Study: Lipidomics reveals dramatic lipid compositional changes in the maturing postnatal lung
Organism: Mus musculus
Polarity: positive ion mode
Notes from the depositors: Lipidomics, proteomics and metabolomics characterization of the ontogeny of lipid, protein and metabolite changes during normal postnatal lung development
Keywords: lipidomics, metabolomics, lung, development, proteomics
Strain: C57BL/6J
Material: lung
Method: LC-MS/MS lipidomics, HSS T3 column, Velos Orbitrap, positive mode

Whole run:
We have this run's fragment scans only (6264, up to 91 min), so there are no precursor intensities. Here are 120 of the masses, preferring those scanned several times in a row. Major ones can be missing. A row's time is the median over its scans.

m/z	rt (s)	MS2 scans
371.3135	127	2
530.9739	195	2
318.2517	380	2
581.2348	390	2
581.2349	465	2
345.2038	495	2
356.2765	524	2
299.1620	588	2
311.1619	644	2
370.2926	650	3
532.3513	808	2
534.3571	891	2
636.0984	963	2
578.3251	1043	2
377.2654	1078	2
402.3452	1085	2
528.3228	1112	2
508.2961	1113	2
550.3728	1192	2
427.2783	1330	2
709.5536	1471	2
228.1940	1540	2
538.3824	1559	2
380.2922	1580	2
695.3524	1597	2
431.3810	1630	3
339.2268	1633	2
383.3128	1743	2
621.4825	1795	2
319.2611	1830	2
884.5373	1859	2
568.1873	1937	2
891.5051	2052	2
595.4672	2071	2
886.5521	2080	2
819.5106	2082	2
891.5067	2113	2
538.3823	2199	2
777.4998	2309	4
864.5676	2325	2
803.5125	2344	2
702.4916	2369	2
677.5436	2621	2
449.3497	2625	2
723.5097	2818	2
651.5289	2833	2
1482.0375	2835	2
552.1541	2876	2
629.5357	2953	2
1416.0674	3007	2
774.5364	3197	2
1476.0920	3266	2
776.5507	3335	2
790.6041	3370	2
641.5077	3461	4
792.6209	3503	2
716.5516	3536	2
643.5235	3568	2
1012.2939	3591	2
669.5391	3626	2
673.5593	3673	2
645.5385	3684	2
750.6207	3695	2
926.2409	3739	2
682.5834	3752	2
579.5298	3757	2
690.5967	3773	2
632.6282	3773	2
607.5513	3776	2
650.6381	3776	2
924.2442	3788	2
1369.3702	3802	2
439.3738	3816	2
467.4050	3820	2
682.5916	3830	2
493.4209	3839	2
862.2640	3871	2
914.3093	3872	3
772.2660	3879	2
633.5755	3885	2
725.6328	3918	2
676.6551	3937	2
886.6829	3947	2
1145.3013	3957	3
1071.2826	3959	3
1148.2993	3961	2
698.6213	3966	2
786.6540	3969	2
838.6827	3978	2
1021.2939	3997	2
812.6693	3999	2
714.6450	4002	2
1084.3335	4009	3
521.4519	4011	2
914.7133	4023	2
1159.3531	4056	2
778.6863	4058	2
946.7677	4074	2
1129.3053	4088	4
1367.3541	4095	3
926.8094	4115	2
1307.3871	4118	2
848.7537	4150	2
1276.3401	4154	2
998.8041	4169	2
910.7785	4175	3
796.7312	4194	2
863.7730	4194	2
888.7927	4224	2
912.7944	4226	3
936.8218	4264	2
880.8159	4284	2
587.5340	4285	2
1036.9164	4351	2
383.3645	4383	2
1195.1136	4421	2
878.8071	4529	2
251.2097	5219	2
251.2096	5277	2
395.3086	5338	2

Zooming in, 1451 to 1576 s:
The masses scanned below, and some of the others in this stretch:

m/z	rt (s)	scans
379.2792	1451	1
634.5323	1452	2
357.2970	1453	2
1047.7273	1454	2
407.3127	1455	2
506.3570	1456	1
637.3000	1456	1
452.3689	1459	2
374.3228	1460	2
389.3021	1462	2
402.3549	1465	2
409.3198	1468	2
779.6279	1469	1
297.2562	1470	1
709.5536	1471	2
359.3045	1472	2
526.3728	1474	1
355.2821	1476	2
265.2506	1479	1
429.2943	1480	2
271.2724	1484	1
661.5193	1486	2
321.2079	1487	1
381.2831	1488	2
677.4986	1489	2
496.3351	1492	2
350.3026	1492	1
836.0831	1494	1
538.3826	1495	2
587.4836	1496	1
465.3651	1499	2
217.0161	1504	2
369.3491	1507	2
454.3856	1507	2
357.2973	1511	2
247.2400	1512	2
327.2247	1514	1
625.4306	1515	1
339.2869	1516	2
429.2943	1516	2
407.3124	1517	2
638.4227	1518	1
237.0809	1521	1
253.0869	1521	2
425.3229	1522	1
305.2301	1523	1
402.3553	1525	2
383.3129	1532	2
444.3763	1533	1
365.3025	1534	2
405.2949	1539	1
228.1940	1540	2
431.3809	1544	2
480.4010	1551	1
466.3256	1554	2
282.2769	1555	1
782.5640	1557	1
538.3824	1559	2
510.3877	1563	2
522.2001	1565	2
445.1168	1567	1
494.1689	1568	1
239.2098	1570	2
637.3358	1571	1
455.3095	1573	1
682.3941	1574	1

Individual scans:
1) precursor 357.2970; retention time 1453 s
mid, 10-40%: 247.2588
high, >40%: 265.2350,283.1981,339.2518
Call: The ion is C21H41O4+. A better scan would help confirm this. Much of the strong signal is not assigned to this ion.

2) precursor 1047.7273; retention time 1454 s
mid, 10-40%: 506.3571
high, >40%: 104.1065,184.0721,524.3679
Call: The ion is C52H109N2O14P2+. (p = 0.99).
Assigned peaks: 506.3571 = C26H53NO6P+ | 184.0721 = C5H15NO4P+ | 104.1065 = C5H14NO+

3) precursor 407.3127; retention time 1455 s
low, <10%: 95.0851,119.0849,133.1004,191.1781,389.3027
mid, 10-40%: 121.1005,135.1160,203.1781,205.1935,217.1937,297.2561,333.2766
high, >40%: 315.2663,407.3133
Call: Likely formula C25H42O4 ([M+H]+, ion C25H43O4+). (p = 0.98).
Assigned peaks: 407.3133 = C25H43O4+ (precursor) | 389.3027 = C25H41O3+ (loss of H2O) | 333.2766 = C22H37O2+ (loss of C3H6O2) | 315.2663 = C22H35O+ (loss of C3H8O3) | 297.2561 = C22H33+ | 217.1937 = C16H25+ | 205.1935 = C15H25+ | 203.1781 = C15H23+ | 191.1781 = C14H23+ | 135.1160 = C10H15+ | 133.1004 = C10H13+ | 121.1005 = C9H13+ | 119.0849 = C9H11+ | 95.0851 = C7H11+

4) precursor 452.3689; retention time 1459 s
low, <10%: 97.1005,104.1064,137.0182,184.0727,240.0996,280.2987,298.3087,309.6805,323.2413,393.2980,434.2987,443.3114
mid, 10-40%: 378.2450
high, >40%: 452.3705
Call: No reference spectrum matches. Formula: undetermined. Neutral losses: C3H9N to 393.2980. Fragments with one fitting formula: 104.1064 C5H14NO+, 97.1005 C7H13+. Possible markers: 104.1064 (choline).

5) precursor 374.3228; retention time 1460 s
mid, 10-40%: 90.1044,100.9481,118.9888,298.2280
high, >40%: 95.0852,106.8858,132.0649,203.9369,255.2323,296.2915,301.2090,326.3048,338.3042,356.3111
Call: The ion is C21H44NO4+.

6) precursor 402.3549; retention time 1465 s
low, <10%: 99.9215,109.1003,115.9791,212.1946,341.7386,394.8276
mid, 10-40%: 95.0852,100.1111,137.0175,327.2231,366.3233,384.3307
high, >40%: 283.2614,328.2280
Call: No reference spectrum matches. Formula: undetermined. Fragments with one fitting formula: 109.1003 C8H13+, 100.1111 C6H14N+, 95.0852 C7H11+.

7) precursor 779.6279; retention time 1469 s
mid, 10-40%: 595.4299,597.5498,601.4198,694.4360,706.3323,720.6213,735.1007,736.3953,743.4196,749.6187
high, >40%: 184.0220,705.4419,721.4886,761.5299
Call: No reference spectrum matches. Formula: undetermined. Neutral losses: CH2O to 749.6187.

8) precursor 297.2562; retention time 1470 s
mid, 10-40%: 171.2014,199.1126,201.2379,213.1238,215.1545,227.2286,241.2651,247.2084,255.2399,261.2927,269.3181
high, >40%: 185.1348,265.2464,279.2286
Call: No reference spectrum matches. Formula: undetermined.

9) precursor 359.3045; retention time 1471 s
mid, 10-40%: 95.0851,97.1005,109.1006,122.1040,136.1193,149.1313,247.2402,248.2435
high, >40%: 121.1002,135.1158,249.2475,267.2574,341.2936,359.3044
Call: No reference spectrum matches. Formula: undetermined. Fragments with one fitting formula: 149.1313 C11H17+, 135.1158 C10H15+, 121.1002 C9H13+, 109.1006 C8H13+, 97.1005 C7H13+, 95.0851 C7H11+.

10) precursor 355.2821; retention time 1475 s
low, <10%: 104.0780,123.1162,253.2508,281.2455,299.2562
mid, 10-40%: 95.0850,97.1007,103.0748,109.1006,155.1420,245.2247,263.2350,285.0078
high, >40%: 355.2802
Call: Likely formula C21H38O4 ([M+H]+, ion C21H39O4+). (p = 0.78).
Assigned peaks: 355.2802 = C21H39O4+ (precursor) | 299.2562 = C18H35O3+ (loss of C3H4O) | 281.2455 = C18H33O2+ (loss of C3H6O2) | 263.2350 = C18H31O+ (loss of C3H8O3) | 253.2508 = C17H33O+ | 245.2247 = C18H29+ | 155.1420 = C10H19O+ | 123.1162 = C9H15+ | 109.1006 = C8H13+ | 103.0748 = C5H11O2+ | 97.1007 = C7H13+ | 95.0850 = C7H11+

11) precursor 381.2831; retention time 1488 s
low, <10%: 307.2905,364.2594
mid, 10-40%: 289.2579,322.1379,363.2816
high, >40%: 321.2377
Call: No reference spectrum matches. Formula candidates: C20H37N4O3+, score 0.80. The first would be C20H36N4O3 as [M+H]+.

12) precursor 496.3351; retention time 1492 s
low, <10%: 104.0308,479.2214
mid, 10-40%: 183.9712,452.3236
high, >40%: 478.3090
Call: Ion formula probably C24H51NO7P+.

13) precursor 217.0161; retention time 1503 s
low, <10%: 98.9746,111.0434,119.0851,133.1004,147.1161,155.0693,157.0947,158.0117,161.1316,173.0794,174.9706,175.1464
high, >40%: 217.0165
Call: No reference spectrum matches. Formula: undetermined. Neutral losses: C3H6 to 174.9706. Fragments with one fitting formula: 111.0434 C6H7O2+.

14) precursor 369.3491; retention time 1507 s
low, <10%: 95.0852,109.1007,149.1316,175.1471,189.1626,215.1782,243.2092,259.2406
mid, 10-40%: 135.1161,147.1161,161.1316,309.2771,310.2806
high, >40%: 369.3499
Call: The ion is C27H45+. (p = 1.00).
Assigned peaks: 369.3499 = C27H45+ (precursor) | 259.2406 = C19H31+ | 243.2092 = C18H27+ | 215.1782 = C16H23+ | 189.1626 = C14H21+ | 175.1471 = C13H19+ | 161.1316 = C12H17+ | 149.1316 = C11H17+ | 147.1161 = C11H15+ | 135.1161 = C10H15+ | 109.1007 = C8H13+ | 95.0852 = C7H11+

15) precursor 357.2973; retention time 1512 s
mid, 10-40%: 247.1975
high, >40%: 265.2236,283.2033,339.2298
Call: The ion is C21H41O4+. A better scan would help confirm this. Much of the strong signal is not assigned to this ion.

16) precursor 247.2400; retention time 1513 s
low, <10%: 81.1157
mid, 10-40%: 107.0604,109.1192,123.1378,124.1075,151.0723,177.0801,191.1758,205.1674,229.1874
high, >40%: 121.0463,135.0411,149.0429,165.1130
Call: The ion is C18H31+. A better scan would help confirm this. Much of the strong signal is not assigned to this ion.

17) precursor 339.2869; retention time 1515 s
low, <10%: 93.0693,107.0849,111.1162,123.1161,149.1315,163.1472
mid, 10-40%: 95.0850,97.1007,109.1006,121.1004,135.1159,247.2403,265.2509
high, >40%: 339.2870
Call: Likely formula C21H40O4 ([M+H-H2O]+, ion C21H39O3+). (p = 0.84).
Assigned peaks: 339.2870 = C21H39O3+ (precursor) | 265.2509 = C18H33O+ (loss of C3H6O2) | 247.2403 = C18H31+ (loss of C3H8O3) | 163.1472 = C12H19+ | 149.1315 = C11H17+ | 135.1159 = C10H15+ | 123.1161 = C9H15+ | 121.1004 = C9H13+ | 111.1162 = C8H15+ | 109.1006 = C8H13+ | 107.0849 = C8H11+ | 97.1007 = C7H13+ | 95.0850 = C7H11+ | 93.0693 = C7H9+

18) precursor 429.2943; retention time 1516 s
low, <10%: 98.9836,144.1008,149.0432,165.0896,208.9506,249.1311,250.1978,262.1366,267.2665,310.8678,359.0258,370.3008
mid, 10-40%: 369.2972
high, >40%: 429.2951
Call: A weak lead: MG 22:4, C25H42O4, [M+Na]+. This ion alone may not settle the call. (p = 0.75).
Assigned peaks: 429.2951 = C25H42NaO4+ (precursor) | 369.2972 = C22H41O4+ (loss of C3HNa) | 267.2665 = C18H35O+ | 165.0896 = C10H13O2+

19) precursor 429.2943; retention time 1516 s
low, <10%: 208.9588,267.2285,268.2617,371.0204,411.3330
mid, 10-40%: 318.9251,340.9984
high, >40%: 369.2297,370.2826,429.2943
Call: The ion is C25H42NaO4+. This ion alone may not settle the call.

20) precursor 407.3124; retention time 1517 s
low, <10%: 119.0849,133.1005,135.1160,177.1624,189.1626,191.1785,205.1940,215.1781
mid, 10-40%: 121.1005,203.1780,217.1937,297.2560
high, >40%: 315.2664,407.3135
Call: Elutes with scan 18, and together they fit one molecule, C25H42O4, as [M+Na]+ there and [M+H]+ here. The ion is then C25H43O4+.
Assigned peaks: 407.3135 = C25H43O4+ (precursor) | 315.2664 = C22H35O+ (loss of C3H8O3) | 297.2560 = C22H33+ | 217.1937 = C16H25+ | 215.1781 = C16H23+ | 205.1940 = C15H25+ | 203.1780 = C15H23+ | 191.1785 = C14H23+ | 189.1626 = C14H21+ | 177.1624 = C13H21+ | 135.1160 = C10H15+ | 133.1005 = C10H13+ | 121.1005 = C9H13+ | 119.0849 = C9H11+

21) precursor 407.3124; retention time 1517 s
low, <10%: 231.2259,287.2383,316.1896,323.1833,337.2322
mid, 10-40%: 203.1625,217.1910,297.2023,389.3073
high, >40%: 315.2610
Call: Comes out with scan 18, and together they fit one molecule, C25H42O4, as [M+Na]+ there and [M+H]+ here. The ion is then C25H43O4+.

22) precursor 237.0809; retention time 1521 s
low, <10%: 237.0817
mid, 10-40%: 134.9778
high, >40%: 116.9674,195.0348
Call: Likely inorganic or metal-containing ion. (p = 0.93)

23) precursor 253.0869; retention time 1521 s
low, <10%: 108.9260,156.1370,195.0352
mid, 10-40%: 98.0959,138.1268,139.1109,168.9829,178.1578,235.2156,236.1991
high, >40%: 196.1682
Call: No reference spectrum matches. Formula: undetermined. Fragments with one fitting formula: 139.1109 C9H15O+.

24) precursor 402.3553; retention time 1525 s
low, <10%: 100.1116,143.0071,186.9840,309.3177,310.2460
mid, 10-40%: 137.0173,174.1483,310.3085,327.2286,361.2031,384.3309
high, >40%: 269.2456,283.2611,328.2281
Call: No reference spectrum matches. Formula: undetermined. Fragments with one fitting formula: 174.1483 C9H20NO2+, 100.1116 C6H14N+.

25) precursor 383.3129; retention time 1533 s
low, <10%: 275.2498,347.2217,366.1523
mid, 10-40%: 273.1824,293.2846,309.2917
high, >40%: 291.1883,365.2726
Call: The ion is C23H43O4+. A better scan would help confirm this. Much of the strong signal is not assigned to this ion.

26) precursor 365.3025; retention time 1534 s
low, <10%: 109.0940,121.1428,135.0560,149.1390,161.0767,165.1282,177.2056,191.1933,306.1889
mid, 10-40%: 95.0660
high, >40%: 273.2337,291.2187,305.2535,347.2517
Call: The ion is C23H41O3+. A better scan would help confirm this. Much of the strong signal is not assigned to this ion.

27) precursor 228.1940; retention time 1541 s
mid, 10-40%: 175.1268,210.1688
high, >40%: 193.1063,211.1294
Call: The ion is C13H26NO2+. A better scan would help confirm this. Much of the strong signal is not assigned to this ion.

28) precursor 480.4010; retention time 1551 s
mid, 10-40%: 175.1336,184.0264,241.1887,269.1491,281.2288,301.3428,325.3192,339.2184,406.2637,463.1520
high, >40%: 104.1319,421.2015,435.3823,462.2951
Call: Ion formula probably C29H54NO4+.

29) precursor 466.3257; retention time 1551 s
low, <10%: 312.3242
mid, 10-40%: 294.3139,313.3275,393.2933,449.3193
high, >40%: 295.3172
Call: The ion is C23H49NO6P+. A better scan would help confirm this. Much of the strong signal is not assigned to this ion.

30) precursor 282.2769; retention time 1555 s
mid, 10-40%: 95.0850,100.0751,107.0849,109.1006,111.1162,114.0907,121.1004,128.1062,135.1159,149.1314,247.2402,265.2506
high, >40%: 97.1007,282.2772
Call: A weak lead: FA 18:1 amide, C18H35NO, [M+H]+. (p = 0.62).
Assigned peaks: 282.2772 = C18H36NO+ (precursor) | 265.2506 = C18H33O+ (loss of NH3) | 247.2402 = C18H31+ (loss of H2O + NH3) | 149.1314 = C11H17+ | 135.1159 = C10H15+ | 128.1062 = C7H14NO+ | 121.1004 = C9H13+ | 114.0907 = C6H12NO+ | 111.1162 = C8H15+ | 109.1006 = C8H13+ | 107.0849 = C8H11+ | 100.0751 = C5H10NO+ | 97.1007 = C7H13+ | 95.0850 = C7H11+

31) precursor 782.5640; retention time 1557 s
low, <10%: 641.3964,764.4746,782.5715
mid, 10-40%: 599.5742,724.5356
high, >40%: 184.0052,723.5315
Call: Ion formula probably C44H81NO8P+. (p = 0.66).
Assigned peaks: 782.5715 = C44H81NO8P+ (precursor) | 723.5315 = C42H76O7P+ (loss of C2H5NO) | 599.5742 = C41H75O2+

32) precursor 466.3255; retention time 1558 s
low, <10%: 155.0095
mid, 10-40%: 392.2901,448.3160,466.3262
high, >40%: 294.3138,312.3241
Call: Likely formula C23H48NO6P ([M+H]+, ion C23H49NO6P+). (p = 0.98).
Assigned peaks: 466.3262 = C23H49NO6P+ (precursor) | 448.3160 = C23H47NO5P+ (loss of H2O) | 392.2901 = C20H43NO4P+ (loss of C3H6O2) | 312.3241 = C20H42NO+ | 294.3138 = C20H40N+ | 155.0095 = C3H8O5P+

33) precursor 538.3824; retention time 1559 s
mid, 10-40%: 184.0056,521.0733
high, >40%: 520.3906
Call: Ion formula probably C27H57NO7P+. Much of the strong signal is not assigned to this ion.

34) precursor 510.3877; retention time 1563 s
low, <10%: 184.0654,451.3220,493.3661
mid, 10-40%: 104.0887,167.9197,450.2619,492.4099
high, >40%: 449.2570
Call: The ion is C26H57NO6P+. A better scan would help confirm this. Much of the strong signal is not assigned to this ion.

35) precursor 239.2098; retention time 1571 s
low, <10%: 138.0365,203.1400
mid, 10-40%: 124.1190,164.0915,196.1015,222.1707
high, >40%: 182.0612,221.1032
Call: The ion is C14H27N2O+. A better scan would help confirm this. Much of the strong signal is not assigned to this ion.

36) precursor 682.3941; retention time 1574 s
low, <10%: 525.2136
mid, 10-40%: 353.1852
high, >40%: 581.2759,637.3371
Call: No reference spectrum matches. Formula: undetermined. Neutral losses: C2H7N to 637.3371.

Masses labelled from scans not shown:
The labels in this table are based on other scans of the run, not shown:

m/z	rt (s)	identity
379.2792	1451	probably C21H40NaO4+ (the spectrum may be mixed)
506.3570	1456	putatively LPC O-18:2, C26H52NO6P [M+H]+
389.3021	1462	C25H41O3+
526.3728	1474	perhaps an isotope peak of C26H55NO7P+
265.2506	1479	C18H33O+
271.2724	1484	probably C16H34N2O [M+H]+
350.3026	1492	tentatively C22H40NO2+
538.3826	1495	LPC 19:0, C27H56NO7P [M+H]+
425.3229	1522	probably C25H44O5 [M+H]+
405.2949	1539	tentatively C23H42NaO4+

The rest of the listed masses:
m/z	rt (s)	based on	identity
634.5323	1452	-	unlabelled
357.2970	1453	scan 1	probably C21H41O4+ (the spectrum may be mixed)
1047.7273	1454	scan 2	C52H109N2O14P2+
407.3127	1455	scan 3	probably C25H42O4 [M+H]+
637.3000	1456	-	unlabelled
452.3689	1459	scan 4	unlabelled
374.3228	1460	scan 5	probably C21H44NO4+
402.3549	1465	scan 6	unlabelled
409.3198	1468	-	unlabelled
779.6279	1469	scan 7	unlabelled
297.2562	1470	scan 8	unlabelled
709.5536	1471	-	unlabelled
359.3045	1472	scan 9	unlabelled
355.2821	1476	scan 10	probably C21H38O4 [M+H]+
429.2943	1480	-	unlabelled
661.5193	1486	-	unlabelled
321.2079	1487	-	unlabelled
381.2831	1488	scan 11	unlabelled
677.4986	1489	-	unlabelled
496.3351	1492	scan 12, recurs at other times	tentatively C24H51NO7P+ (perhaps background, or a peak's tail)
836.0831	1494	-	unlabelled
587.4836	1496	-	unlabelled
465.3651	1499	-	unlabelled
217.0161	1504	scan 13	unlabelled
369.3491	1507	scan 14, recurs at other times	C27H45+ (perhaps background, or a peak's tail)
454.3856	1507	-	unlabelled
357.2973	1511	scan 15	probably C21H41O4+ (the spectrum may be mixed)
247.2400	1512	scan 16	probably C18H31+ (the spectrum may be mixed)
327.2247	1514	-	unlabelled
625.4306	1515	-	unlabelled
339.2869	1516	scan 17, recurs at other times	probably C21H40O4 [M+H-H2O]+ (perhaps background, or a peak's tail)
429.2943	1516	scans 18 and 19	tentatively MG 22:4, C25H42O4 [M+Na]+
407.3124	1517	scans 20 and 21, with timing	probably [M+H]+ of the molecule that gives 429.2943 (tentatively MG 22:4)
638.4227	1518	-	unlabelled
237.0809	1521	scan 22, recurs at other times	probably an inorganic or metal-containing ion (perhaps background, or a peak's tail)
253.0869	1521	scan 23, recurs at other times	unlabelled (perhaps background, or a peak's tail)
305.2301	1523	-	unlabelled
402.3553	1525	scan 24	unlabelled
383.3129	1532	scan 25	probably C23H43O4+ (the spectrum may be mixed)
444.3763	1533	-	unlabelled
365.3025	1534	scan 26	probably C23H41O3+ (the spectrum may be mixed)
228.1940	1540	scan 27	probably C13H26NO2+ (the spectrum may be mixed)
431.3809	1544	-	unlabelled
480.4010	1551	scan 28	tentatively C29H54NO4+
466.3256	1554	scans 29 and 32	probably C23H48NO6P [M+H]+
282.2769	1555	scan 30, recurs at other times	tentatively FA 18:1 amide, C18H35NO [M+H]+, usually a lab contaminant (perhaps background, or a peak's tail)
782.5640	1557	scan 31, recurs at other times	tentatively C44H81NO8P+ (perhaps background, or a peak's tail)
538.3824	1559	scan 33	tentatively C27H57NO7P+ (the spectrum may be mixed)
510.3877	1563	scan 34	probably C26H57NO6P+ (the spectrum may be mixed)
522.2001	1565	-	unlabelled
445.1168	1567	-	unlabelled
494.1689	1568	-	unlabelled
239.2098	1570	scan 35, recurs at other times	probably C14H27N2O+ (the spectrum may be mixed) (perhaps background, or a peak's tail)
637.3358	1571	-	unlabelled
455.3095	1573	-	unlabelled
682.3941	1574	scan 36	unlabelled

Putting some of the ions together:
- At 1516 s, 2 masses probably come from one molecule, tentatively MG 22:4 (C25H42O4): 429.2943 [M+Na]+ and 407.3124 [M+H]+.